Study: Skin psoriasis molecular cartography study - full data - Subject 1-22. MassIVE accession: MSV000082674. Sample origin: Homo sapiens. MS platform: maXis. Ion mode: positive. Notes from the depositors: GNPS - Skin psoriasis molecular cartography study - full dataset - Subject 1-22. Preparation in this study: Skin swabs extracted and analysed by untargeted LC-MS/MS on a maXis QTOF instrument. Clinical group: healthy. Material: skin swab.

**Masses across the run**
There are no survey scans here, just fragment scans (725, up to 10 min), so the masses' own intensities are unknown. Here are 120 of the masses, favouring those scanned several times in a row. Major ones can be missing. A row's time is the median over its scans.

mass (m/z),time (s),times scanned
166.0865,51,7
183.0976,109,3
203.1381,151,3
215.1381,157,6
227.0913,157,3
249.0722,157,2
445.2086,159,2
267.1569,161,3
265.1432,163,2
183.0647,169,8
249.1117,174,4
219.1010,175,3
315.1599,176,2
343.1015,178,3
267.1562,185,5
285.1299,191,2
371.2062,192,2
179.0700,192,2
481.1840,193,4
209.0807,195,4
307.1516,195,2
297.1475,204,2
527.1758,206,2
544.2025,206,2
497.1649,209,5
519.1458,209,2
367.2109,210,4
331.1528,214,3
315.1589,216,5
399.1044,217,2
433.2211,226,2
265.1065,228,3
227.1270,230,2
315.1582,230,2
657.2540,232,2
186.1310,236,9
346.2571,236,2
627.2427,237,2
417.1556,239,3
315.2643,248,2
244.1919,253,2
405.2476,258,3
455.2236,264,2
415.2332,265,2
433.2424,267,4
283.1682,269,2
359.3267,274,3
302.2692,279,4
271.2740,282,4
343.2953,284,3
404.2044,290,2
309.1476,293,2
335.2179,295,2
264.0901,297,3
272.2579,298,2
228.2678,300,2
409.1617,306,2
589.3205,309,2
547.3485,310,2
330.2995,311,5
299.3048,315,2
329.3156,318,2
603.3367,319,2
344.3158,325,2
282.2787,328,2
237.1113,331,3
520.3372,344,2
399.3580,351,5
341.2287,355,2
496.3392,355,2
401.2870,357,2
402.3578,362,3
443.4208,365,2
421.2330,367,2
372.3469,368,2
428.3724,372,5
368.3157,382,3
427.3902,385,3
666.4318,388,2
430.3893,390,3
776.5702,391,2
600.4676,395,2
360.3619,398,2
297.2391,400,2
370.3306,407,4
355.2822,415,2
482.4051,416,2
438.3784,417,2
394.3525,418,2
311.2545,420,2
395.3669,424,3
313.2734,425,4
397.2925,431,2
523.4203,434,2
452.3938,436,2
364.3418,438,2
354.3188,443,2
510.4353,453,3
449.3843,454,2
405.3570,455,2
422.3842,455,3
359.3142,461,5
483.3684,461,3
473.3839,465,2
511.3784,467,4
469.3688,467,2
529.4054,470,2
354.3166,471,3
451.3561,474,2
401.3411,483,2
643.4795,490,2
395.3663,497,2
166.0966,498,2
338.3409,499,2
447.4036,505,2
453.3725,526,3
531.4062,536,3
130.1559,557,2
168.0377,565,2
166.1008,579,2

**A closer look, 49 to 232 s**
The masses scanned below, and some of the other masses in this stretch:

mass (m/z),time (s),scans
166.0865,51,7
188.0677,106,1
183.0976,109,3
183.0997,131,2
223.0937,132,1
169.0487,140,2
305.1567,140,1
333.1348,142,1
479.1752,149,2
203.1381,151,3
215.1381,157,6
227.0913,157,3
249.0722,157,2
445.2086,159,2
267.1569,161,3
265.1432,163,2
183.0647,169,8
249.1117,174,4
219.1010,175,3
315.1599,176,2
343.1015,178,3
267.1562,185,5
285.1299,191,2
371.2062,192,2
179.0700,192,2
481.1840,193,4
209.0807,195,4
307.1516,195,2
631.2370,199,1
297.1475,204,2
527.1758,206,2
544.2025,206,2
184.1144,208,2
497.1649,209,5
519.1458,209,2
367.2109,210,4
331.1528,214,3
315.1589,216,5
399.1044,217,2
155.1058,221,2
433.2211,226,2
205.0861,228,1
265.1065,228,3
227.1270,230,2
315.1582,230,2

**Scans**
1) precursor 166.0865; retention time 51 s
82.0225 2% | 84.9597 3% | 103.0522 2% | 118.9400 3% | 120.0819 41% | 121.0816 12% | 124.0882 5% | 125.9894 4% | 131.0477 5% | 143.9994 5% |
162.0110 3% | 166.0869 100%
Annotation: Best structure, with high confidence: Phenylalanine, NC(Cc1ccccc1)C(=O)O (C9H11NO2, [M+H]+). A better scan would help confirm this. Confidence 0.90.
Structure candidates for C9H11NO2 [M+H]+, most likely first:
- Phenylalanine, NC(Cc1ccccc1)C(=O)O 0.90
- other 0.10
Assigned peaks:
- 120.0819 = C8H10N+ phenylalanine immonium
- 166.0869 = C9H12NO2+ (precursor)

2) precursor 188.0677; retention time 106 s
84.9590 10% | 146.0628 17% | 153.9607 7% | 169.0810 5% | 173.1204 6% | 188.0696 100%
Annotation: Best ion formula, uncertain: C9H11NNaO2+. A better scan would help confirm this.

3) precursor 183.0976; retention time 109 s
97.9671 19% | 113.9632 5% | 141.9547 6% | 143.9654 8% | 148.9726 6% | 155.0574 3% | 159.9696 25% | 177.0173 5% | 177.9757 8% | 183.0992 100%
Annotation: Likely inorganic or metal-containing ion. Confidence 0.80.

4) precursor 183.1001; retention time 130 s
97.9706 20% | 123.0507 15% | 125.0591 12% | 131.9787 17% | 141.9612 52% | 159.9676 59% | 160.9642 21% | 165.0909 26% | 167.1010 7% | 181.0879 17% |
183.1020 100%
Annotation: The ion is C10H15O3+. A better scan would help confirm this. Some main peaks are unassigned, so the spectrum may be mixed.

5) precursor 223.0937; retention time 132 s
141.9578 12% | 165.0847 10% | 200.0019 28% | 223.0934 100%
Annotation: Best ion formula, uncertain: C10H16NaO4+. A better scan would help confirm this.

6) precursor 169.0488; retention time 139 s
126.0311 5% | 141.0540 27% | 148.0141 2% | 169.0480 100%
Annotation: Ion C8H9O4+, likely [M+H]+ of C8H8O4; structure open. Confidence 0.92.
Structure candidates for C8H8O4 [M+H]+, most likely first:
- 3-methoxy-6-methylcyclohex-5-ene-1,2,4-trione, COC1C(=O)C=C(C)C(=O)C1=O 0.28
- (3-hydroxy-4-methoxyphenyl) formate, COc1ccc(OC=O)cc1O 0.04
- 3-ethylcyclohexane-1,2,4,5-tetrone, CCC1C(=O)C(=O)CC(=O)C1=O 0.04
- other 0.64
Assigned peaks:
- 126.0311 = C6H6O3+•
- 141.0540 = C7H9O3+ (CO lost)
- 169.0480 = C8H9O4+ (precursor)

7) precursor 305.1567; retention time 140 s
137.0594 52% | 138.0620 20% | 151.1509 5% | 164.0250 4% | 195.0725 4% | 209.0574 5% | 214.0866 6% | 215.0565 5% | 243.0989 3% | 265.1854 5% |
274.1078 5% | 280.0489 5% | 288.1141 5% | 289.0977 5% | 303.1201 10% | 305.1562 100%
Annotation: Tentatively Hexaethylene glycol, OCCOCCOCCOCCOCCOCCO or a related isomer (C12H26O7, [M+Na]+). Another ion of the same compound would help confirm this. Confidence 0.55.
Assigned peaks:
- 137.0594 = C8H9O2+
- 305.1562 = C12H26NaO7+ (precursor)

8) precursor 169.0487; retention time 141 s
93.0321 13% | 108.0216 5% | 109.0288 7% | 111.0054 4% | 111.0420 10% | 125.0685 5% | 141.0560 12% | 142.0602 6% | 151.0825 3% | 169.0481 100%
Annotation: The ion is C8H9O4+. A better scan would help confirm this.

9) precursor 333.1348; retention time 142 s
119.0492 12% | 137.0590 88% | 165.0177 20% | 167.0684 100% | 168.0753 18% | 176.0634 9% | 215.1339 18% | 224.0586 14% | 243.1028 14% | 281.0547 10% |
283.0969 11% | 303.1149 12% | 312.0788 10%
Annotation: The ion is C18H21O6+. A better scan would help confirm this. Some main peaks are unassigned, so the spectrum may be mixed.

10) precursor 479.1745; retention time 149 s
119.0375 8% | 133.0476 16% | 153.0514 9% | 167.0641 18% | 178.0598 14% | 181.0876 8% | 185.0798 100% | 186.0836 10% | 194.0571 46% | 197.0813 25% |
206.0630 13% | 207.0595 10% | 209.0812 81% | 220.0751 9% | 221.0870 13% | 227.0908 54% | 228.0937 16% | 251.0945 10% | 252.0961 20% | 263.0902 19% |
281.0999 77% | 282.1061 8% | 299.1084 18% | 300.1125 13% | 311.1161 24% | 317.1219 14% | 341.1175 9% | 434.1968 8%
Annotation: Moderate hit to Kelampayoside A, COc1cc(OC2OC(COC3OCC(O)(CO)C3O)C(O)C(O)C2O)cc(OC)c1OC; C20H30O13 as [M+H]+. The formula is firmer than the structure. Could also be 2-[(3,4,5-trihydroxyoxan-2-yl)oxymethyl]-6-(3,4,5-trimethoxyphenoxy)oxane-3,4,5-triol (COc1cc(OC2OC(COC3OCC(O)C(O)C3O)C(O)C(O)C2O)cc(OC)c1OC).
Assigned peaks:
- 185.0798 = C9H13O4+
- 194.0571 = C10H10O4+•
- 197.0813 = C10H13O4+
- 209.0812 = C11H13O4+
- 227.0908 = C11H15O5+
- 263.0902 = C14H15O5+
- 281.0999 = C14H17O6+

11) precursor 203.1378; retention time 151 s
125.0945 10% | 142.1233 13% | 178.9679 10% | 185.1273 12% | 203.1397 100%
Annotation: Ion C9H19N2O3+, likely [M+H]+ of C9H18N2O3; structure open. Confidence 0.91.
Assigned peaks:
- 142.1233 = C8H16NO+ (CH3NO2 lost)
- 185.1273 = C9H17N2O2+ (H2O lost)
- 203.1397 = C9H19N2O3+ (precursor)

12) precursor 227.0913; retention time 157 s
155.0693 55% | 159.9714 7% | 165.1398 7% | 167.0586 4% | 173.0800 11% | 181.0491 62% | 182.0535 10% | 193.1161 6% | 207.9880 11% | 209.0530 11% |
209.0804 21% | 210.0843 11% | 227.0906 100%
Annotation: Ion C11H15O5+, likely [M+H]+ of C11H14O5; structure open. Confidence 0.95.
Structure candidates for C11H14O5 [M+H]+, most likely first:
- COc1cc(C(=O)CCO)cc(OC)c1O 0.33
- 3-hydroxy-1-(2-hydroxy-4,5-dimethoxyphenyl)propan-1-one, COc1cc(O)c(C(=O)CCO)cc1OC 0.15
- 3-hydroxy-1-(3-hydroxy-4,5-dimethoxyphenyl)propan-1-one, COc1cc(C(=O)CCO)cc(O)c1OC 0.06
- 3-hydroxy-1-(2-hydroxy-4,6-dimethoxyphenyl)propan-1-one, COc1cc(O)c(C(=O)CCO)c(OC)c1 0.03
- other 0.43
Assigned peaks:
- 155.0693 = C8H11O3+ (C3H4O2 lost)
- 173.0800 = C8H13O4+ (C3H2O lost)
- 181.0491 = C9H9O4+ (C2H6O lost)
- 209.0804 = C11H13O4+ (H2O lost)
- 227.0906 = C11H15O5+ (precursor)

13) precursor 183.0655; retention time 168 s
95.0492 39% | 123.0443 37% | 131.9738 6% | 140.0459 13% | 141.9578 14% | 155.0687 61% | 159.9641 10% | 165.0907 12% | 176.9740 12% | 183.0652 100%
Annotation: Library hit: Syringaldehyde; C9H10O4; [M+H]+; COc1cc(C=O)cc(OC)c1O.
Assigned peaks:
- 95.0492 = C6H7O+ (C3H4O3 lost)
- 123.0443 = C7H7O2+ (C2H4O2 lost)
- 140.0459 = C7H8O3+•
- 183.0652 = C9H11O4+ (precursor)

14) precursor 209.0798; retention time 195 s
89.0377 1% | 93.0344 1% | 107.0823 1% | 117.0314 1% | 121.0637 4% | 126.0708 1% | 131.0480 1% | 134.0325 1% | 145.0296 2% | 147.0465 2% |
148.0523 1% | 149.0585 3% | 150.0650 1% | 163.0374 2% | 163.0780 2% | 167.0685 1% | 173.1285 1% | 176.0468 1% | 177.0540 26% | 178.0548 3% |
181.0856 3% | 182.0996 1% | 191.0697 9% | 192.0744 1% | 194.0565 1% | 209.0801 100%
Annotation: Ion C11H13O4+, likely [M+H]+ of C11H12O4; structure open. Confidence 0.94.
Structure candidates for C11H12O4 [M+H]+, most likely first:
- Sinapaldehyde, COc1cc(C=CC=O)cc(OC)c1O 0.34
- Methyl ferulate, COC(=O)C=Cc1ccc(O)c(OC)c1 0.04
- other 0.62
Assigned peaks:
- 121.0637 = C8H9O+ (C3H4O3 lost)
- 149.0585 = C9H9O2+ (C2H4O2 lost)
- 177.0540 = C10H9O3+ (CH4O lost)
- 181.0856 = C10H13O3+ (CO lost)
- 191.0697 = C11H11O3+ (H2O lost)
- 209.0801 = C11H13O4+ (precursor)

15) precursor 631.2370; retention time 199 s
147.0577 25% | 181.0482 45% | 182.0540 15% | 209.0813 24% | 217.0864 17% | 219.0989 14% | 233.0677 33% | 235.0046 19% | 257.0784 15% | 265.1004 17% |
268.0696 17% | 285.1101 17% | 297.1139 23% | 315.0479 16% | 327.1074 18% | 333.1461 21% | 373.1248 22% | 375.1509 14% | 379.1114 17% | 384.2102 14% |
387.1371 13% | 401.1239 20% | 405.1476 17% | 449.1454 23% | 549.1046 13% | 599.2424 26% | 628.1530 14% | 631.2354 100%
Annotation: Best ion formula, uncertain: C30H40NaO13+. Another ion of the same compound would help confirm this. Confidence 0.64.
Assigned peaks:
- 209.0813 = C11H13O4+
- 217.0864 = C13H13O3+
- 219.0989 = C11H16NaO3+
- 235.0046 = C5H8NaO9+
- 257.0784 = C13H14NaO4+
- 268.0696 = C14H13NaO4+•
- 297.1139 = C18H17O4+
- 327.1074 = C15H19O8+
- 373.1248 = C18H22NaO7+
- 375.1509 = C13H27O12+
- 449.1454 = C22H25O10+
- 631.2354 = C30H40NaO13+ (precursor)

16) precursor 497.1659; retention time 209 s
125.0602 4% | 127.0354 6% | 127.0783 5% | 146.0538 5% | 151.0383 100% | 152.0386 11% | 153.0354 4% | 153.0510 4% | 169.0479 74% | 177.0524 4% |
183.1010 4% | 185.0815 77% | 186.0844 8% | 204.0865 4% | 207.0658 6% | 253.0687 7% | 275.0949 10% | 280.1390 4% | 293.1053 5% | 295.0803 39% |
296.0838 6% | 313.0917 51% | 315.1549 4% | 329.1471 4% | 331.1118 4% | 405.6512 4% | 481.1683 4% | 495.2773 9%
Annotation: Ion C23H29O12+, likely [M+H]+ of C23H28O12; structure open. Confidence 0.94.
Structure candidates for C23H28O12 [M+H]+, most likely first:
- COc1cc(C(=O)OCC2OC(Oc3cc(OC)c(OC)c(OC)c3)C(O)C(O)C2O)ccc1O 0.52
- other 0.48
Assigned peaks:
- 125.0602 = C7H9O2+
- 151.0383 = C8H7O3+
- 185.0815 = C9H13O4+
- 207.0658 = C11H11O4+
- 253.0687 = C12H13O6+
- 275.0949 = C8H19O10+
- 295.0803 = C14H15O7+
- 313.0917 = C14H17O8+

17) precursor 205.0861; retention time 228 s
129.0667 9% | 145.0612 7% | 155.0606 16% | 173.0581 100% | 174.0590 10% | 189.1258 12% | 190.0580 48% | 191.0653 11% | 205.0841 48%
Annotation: Best ion formula, uncertain: C12H13O3+. A better scan would help confirm this.

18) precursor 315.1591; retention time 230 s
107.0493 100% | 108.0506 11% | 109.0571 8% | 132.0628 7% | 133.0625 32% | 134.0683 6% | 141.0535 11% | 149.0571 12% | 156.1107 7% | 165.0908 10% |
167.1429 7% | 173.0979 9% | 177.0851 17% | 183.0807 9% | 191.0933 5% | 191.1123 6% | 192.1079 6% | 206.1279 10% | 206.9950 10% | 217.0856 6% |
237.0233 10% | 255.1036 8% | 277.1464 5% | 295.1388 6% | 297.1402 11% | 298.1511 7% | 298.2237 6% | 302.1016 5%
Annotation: Ion C19H23O4+, likely [M+H]+ of C19H22O4; structure open. Confidence 0.94.
Assigned peaks:
- 107.0493 = C7H7O+
- 141.0535 = C7H9O3+
- 165.0908 = C10H13O2+
- 167.1429 = C11H19O+
- 183.0807 = C13H11O+
- 217.0856 = C13H13O3+ (C6H10O lost)

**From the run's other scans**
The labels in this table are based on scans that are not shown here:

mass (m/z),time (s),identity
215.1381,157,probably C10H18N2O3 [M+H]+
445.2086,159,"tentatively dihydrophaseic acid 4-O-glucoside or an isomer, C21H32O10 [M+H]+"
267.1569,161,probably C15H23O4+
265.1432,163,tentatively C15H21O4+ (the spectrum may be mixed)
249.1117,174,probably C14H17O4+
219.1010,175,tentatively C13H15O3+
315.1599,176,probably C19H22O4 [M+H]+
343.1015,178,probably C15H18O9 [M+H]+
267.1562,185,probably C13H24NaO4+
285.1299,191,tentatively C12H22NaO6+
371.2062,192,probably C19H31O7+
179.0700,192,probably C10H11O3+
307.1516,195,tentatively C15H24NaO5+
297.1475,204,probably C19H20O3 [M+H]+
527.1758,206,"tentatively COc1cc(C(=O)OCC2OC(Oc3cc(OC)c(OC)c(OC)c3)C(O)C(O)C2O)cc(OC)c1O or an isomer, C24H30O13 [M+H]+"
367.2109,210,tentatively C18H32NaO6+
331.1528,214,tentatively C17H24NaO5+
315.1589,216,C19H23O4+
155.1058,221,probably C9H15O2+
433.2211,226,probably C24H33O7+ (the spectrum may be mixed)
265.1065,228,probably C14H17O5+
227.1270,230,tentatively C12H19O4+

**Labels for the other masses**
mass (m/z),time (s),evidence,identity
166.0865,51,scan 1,"likely Phenylalanine, C9H11NO2 [M+H]+"
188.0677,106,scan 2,tentatively C9H11NNaO2+
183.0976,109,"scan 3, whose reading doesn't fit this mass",no label
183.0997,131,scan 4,probably C10H15O3+ (the spectrum may be mixed)
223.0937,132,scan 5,tentatively C10H16NaO4+
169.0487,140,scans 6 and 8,probably C8H8O4 [M+H]+
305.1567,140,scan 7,"tentatively Hexaethylene glycol or an isomer, C12H26O7 [M+Na]+, usually a lab contaminant"
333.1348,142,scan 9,probably C18H21O6+ (the spectrum may be mixed)
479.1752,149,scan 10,"tentatively Kelampayoside A or an isomer, C20H30O13 [M+H]+"
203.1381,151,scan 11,probably C9H18N2O3 [M+H]+
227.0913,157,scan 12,probably C11H14O5 [M+H]+
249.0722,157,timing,probably [M+Na]+ of the molecule that gives 227.0913 (C11H14O5)
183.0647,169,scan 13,"putatively Syringaldehyde, C9H10O4 [M+H]+"
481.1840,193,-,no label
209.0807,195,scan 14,probably C11H12O4 [M+H]+
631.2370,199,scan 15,tentatively C30H40NaO13+
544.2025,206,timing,probably [M+NH4]+ of the molecule that gives 527.1758 (C24H30O13)
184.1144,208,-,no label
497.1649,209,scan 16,probably C23H28O12 [M+H]+
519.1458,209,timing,probably [M+Na]+ of the molecule that gives 497.1649 (C23H28O12)
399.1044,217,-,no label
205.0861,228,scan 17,tentatively C12H13O3+
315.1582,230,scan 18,probably C19H22O4 [M+H]+

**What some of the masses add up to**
- At 157 s, 2 masses probably come from one molecule, C11H14O5: 227.0913 [M+H]+ and 249.0722 [M+Na]+.
- At 206 s, 2 masses probably come from one molecule, tentatively COc1cc(C(=O)OCC2OC(Oc3cc(OC)c(OC)c(OC)c3)C(O)C(O)C2O)cc(OC)c1O or an isomer (C24H30O13): 527.1758 [M+H]+ and 544.2025 [M+NH4]+.
- At 209 s, 2 masses probably come from one molecule, C23H28O12: 497.1649 [M+H]+ and 519.1458 [M+Na]+.